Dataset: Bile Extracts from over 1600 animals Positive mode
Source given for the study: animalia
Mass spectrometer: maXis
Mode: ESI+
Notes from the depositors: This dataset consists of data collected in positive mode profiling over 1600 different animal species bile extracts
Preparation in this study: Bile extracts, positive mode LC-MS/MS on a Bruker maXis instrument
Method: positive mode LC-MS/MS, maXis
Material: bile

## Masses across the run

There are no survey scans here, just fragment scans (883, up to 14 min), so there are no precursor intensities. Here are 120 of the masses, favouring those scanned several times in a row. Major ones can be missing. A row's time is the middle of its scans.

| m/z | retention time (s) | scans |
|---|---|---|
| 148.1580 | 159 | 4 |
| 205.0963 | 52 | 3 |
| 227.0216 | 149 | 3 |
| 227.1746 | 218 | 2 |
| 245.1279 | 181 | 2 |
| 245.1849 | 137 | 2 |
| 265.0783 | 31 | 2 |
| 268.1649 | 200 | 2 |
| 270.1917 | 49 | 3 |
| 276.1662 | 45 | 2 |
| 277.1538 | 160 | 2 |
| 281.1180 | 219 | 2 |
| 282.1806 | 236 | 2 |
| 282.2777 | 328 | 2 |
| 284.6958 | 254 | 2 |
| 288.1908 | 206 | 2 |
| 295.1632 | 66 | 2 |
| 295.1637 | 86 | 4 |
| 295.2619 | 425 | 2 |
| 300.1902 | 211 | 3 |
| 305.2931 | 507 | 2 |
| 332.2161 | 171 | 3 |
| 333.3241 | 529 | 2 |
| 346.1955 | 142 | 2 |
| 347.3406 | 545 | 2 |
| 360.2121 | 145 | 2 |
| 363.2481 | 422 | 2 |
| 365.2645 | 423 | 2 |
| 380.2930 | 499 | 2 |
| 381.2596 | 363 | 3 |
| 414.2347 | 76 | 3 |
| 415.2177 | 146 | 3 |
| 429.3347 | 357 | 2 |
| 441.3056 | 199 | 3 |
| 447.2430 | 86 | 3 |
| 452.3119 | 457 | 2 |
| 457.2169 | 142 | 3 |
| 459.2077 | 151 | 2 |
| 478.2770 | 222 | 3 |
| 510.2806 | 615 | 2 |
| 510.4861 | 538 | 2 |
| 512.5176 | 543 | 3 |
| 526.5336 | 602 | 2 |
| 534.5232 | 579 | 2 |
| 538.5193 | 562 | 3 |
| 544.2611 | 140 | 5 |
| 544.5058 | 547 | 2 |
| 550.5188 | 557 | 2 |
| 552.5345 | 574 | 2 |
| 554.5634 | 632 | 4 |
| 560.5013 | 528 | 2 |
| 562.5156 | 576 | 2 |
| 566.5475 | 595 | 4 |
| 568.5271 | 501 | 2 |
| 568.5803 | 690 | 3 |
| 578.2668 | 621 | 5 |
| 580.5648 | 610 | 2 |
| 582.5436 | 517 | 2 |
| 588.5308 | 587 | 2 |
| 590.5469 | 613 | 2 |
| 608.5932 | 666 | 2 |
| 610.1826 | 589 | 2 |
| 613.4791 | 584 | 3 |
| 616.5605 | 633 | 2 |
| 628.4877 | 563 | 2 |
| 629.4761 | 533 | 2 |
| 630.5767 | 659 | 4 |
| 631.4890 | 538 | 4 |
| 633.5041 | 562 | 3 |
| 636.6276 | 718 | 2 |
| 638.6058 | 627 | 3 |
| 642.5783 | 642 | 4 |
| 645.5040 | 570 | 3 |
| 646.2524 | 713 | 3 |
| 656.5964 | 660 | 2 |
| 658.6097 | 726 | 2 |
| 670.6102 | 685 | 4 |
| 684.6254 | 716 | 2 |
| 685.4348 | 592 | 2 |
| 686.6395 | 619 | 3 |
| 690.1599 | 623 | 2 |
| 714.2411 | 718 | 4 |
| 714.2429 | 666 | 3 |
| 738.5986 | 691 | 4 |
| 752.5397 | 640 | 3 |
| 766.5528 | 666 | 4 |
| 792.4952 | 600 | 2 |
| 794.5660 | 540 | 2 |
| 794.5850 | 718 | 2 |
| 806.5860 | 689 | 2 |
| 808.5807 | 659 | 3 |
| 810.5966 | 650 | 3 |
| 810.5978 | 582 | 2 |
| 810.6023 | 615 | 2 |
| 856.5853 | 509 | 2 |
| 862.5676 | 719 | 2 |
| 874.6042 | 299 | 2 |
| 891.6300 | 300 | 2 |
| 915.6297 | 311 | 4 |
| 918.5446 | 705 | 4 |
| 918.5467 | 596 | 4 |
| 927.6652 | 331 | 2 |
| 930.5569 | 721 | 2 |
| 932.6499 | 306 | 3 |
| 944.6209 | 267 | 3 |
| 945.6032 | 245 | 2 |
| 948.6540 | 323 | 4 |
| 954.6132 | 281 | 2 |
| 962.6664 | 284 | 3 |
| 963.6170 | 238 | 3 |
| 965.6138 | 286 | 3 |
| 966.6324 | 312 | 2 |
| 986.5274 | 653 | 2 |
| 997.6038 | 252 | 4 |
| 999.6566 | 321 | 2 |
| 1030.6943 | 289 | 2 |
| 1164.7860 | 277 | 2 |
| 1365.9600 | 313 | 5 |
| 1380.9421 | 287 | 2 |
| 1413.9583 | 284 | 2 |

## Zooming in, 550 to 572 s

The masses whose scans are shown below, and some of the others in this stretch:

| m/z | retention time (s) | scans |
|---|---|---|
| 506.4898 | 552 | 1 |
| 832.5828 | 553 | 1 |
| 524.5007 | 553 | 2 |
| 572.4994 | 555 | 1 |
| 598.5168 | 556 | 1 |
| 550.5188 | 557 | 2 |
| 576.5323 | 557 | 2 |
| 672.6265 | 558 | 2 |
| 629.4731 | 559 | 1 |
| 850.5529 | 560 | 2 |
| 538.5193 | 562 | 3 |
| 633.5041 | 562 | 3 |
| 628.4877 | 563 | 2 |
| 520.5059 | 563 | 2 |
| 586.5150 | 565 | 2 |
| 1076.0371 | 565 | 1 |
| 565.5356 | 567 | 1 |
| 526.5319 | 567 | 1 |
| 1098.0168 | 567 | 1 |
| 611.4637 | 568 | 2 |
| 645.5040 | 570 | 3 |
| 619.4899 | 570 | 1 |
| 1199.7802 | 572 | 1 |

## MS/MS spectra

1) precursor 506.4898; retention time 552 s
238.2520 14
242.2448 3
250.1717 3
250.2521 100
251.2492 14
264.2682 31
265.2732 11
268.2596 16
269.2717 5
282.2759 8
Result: Lipid: Cer 33:1;O2 (C33H65NO3, [M+H-H2O]+). Only the total of carbons and double bonds is known.
Peaks: 282.2759: C18H36NO+; 268.2596: C17H34NO+; 264.2682: C18H34N+; 250.2521: C17H32N+; 238.2520: C16H32N+

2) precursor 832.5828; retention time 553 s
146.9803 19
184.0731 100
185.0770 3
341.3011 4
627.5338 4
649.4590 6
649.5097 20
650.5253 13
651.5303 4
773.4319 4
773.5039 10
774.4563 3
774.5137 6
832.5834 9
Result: Ion formula probably C46H84NNaO8P+.
Peaks: 832.5834: C46H84NNaO8P+ (precursor); 773.5039: C43H75NaO8P+ (loss of C3H9N); 341.3011: C21H41O3+; 146.9803: C2H5NaO4P+

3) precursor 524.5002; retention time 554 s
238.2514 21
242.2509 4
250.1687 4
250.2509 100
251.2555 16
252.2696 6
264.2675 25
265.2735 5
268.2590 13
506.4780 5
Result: Appears at about the same time as scan 1, and together they fit one molecule, C33H65NO3, as [M+H-H2O]+ there and [M+H]+ here. The ion is then C33H66NO3+.
Peaks: 264.2675: C18H34N+; 250.2509: C17H32N+; 238.2514: C16H32N+

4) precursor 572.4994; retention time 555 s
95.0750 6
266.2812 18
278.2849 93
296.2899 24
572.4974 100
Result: [M+Na]+ of Cer 35:2;O2, C35H67NO3. Another ion of the same compound would help confirm this.
Peaks: 572.4974: C35H67NNaO3+ (precursor); 278.2849: C19H36N+; 266.2812: C18H36N+

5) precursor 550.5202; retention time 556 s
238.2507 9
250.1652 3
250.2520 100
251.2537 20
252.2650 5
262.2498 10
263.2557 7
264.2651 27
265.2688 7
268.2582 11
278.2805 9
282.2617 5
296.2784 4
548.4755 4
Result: Comes out with scan 4, and together they fit one molecule, C35H67NO3, as [M+Na]+ there and [M+H]+ here. The ion is then C35H68NO3+.
Peaks: 278.2805: C19H36N+; 264.2651: C18H34N+; 262.2498: C18H32N+; 252.2650: C17H34N+; 250.2520: C17H32N+; 238.2507: C16H32N+

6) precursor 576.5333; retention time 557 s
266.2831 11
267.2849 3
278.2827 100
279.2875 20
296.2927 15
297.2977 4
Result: Tentatively the lipid Cer 37:3;O2 (C37H69NO3, [M+H]+).
Peaks: 296.2927: C19H38NO+; 278.2827: C19H36N+; 266.2831: C18H36N+

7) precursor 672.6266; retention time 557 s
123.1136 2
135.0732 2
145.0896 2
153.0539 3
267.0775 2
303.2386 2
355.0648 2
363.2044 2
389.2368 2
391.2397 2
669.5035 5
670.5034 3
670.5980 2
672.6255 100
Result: The ion is C42H83NNaO3+. Another ion of the same compound would help confirm this.

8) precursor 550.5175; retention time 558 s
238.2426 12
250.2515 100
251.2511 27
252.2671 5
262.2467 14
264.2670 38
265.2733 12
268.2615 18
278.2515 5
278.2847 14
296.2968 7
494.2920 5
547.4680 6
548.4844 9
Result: Elutes with scan 4, and the two masses fit one molecule, C35H67NO3, as [M+Na]+ there and [M+H]+ here. Level 3: Cer 35:2;O2 | C35H67NO3 | [M+H]+.
Peaks: 278.2847: C19H36N+; 268.2615: C17H34NO+; 264.2670: C18H34N+; 252.2671: C17H34N+; 250.2515: C17H32N+

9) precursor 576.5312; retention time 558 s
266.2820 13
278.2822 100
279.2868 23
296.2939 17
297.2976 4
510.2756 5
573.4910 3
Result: C37H70NO3+; most likely C37H69NO3 as [M+H]+. No structure assigned. This scan alone may not settle the call.
Peaks: 296.2939: C19H38NO+; 278.2822: C19H36N+; 266.2820: C18H36N+

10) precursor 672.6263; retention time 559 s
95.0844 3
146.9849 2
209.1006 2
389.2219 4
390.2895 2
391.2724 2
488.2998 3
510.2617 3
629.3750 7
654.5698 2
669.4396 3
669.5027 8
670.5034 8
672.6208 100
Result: The ion is C42H83NNaO3+. Another ion of the same compound would help confirm this.

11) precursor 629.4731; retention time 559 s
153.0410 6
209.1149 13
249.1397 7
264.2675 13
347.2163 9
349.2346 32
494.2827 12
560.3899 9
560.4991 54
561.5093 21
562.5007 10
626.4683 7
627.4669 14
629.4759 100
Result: Ion formula probably C37H66NaO6+. This scan alone may not settle the call.

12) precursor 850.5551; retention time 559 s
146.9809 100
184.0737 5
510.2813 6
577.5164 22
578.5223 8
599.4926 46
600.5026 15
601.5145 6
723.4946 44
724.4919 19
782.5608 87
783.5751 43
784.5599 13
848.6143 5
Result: Ion formula probably C45H82NNaO10P+. Another ion of the same compound would help confirm this.
Peaks: 146.9809: C2H5NaO4P+

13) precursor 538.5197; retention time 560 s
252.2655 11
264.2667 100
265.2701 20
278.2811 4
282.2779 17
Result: Fragments are those of a ceramide. Mass fits Cer 18:1;O2/16:0, C34H67NO3, as [M+H]+.
Peaks: 282.2779: C18H36NO+; 264.2667: C18H34N+; 252.2655: C17H34N+

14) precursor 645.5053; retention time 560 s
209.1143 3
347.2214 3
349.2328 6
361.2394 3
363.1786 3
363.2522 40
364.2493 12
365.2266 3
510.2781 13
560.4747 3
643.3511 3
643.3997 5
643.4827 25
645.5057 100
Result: Ion formula probably C38H70NaO6+. This scan alone may not settle the call.

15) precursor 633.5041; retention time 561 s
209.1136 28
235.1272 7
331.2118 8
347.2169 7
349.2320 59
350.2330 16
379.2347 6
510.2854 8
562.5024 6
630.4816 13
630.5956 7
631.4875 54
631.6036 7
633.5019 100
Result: Ion formula probably C39H69O6+. This scan alone may not settle the call.

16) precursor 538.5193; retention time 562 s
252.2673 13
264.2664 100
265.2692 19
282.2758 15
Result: Lipid: Cer 18:1;O2/16:0 (C34H67NO3, [M+H]+).
Peaks: 282.2758: C18H36NO+; 264.2664: C18H34N+; 252.2673: C17H34N+

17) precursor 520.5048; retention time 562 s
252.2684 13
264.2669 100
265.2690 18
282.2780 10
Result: Elutes with scan 13, and the two masses fit one molecule, C34H67NO3, as [M+H]+ there and [M+H-H2O]+ here. The ion is then C34H66NO2+.
Peaks: 282.2780: C18H36NO+; 264.2669: C18H34N+; 252.2684: C17H34N+

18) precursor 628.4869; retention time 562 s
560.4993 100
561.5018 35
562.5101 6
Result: Ion formula probably C37H67NNaO5+. Another ion of the same compound would help confirm this.

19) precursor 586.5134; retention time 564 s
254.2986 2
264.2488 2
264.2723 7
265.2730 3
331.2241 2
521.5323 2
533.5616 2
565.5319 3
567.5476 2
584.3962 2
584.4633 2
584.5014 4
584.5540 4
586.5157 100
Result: Ion formula probably C38H68NO3+. This scan alone may not settle the call.

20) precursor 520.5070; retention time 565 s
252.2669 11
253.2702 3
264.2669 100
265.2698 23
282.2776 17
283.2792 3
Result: Elutes with scan 13, and the two masses fit one molecule, C34H67NO3, as [M+H]+ there and [M+H-H2O]+ here. The ion is then C34H66NO2+.
Peaks: 282.2776: C18H36NO+; 264.2669: C18H34N+; 252.2669: C17H34N+

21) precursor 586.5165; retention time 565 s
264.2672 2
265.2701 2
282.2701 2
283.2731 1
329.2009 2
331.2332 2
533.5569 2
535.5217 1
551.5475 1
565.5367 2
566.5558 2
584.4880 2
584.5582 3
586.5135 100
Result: Ion formula probably C38H68NO3+. This scan alone may not settle the call.

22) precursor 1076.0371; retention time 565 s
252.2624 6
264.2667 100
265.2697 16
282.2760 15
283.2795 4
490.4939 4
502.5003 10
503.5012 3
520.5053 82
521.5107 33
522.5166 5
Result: Elutes with scan 13, and the two masses fit one molecule, C34H67NO3, as [M+H]+ there and [2M+H]+ here. The ion is then C68H135N2O6+.

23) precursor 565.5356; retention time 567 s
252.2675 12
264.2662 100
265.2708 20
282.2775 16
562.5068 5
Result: Tentatively the lipid Cer 36:2;O2 (C36H69NO3, [M+H]+). What was isolated is the M+1 isotope of that ion.

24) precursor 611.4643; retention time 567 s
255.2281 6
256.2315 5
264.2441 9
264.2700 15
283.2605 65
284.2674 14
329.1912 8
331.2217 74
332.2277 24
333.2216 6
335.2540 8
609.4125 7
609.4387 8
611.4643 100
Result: Ion formula probably C37H64NaO5+.
Peaks: 611.4643: C37H64NaO5+ (precursor); 333.2216: C24H29O+; 283.2605: C18H35O2+; 255.2281: C16H31O2+

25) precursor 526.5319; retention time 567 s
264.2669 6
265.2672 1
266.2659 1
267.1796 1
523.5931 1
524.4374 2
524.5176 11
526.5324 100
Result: Candidate ion formulas, none certain: C37H68N+ 0.42.

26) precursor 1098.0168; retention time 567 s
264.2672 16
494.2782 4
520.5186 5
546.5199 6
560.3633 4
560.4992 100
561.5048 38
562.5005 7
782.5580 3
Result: The ion is C68H134N2NaO6+. Another ion of the same compound would help confirm this. Much of the strong signal is not assigned to this ion.

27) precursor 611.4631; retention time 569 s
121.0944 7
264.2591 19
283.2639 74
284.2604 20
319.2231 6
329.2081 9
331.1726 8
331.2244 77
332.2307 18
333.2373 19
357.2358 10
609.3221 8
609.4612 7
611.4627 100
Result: Ion formula probably C39H63O5+. This scan alone may not settle the call.
Peaks: 611.4627: C39H63O5+ (precursor); 333.2373: C21H33O3+; 331.2244: C21H31O3+; 329.2081: C21H29O3+; 319.2231: C20H31O3+; 283.2639: C18H35O2+

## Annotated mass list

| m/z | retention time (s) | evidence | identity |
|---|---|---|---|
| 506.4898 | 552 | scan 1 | Cer 33:1;O2, C33H65NO3 [M+H-H2O]+ |
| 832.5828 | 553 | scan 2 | tentatively C46H84NNaO8P+ |
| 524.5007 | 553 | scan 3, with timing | probably [M+H]+ of the molecule that gives 506.4898 (Cer 33:1;O2) |
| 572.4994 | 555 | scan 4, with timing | probably [M+Na]+ of the molecule that gives 550.5188 (Cer 35:2;O2) |
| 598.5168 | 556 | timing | probably [M+Na]+ of the molecule that gives 576.5323 (tentatively Cer 37:3;O2) |
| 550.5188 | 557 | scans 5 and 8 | Cer 35:2;O2, C35H67NO3 [M+H]+ |
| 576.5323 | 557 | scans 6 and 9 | tentatively Cer 37:3;O2, C37H69NO3 [M+H]+ |
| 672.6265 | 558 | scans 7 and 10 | probably C42H83NNaO3+ |
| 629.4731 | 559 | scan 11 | tentatively C37H66NaO6+ |
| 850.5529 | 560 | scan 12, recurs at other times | tentatively C45H82NNaO10P+ (perhaps background, or a peak's tail) |
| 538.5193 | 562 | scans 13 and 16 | Cer 18:1;O2/16:0, C34H67NO3 [M+H]+ |
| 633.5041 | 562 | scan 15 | tentatively C39H69O6+ |
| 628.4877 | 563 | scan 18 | tentatively C37H67NNaO5+ |
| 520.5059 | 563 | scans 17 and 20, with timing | probably [M+H-H2O]+ of the molecule that gives 538.5193 (Cer 18:1;O2/16:0) |
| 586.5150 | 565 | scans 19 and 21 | tentatively C38H68NO3+ |
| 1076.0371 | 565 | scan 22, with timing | probably [2M+H]+ of the molecule that gives 538.5193 (Cer 18:1;O2/16:0) |
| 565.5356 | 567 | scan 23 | perhaps an isotope peak of C36H70NO3+ |
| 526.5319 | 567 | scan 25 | unassigned |
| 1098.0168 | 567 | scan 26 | probably C68H134N2NaO6+ (the spectrum may be mixed) |
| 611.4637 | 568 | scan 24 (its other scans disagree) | tentatively C37H64NaO5+ |
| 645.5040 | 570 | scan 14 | tentatively C38H70NaO6+ |
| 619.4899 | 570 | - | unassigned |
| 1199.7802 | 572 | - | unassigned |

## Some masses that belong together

- At 552 s, 2 masses probably come from one molecule, Cer 33:1;O2 (C33H65NO3): 506.4898 [M+H-H2O]+ and 524.5007 [M+H]+.
- At 557 s, 2 masses probably come from one molecule, Cer 35:2;O2 (C35H67NO3): 550.5188 [M+H]+ and 572.4994 [M+Na]+.
- At 557 s, 2 masses probably come from one molecule, tentatively Cer 37:3;O2 (C37H69NO3): 576.5323 [M+H]+ and 598.5168 [M+Na]+.
- At 562 s, 3 masses probably come from one molecule, Cer 18:1;O2/16:0 (C34H67NO3): 538.5193 [M+H]+, 520.5059 [M+H-H2O]+ and 1076.0371 [2M+H]+.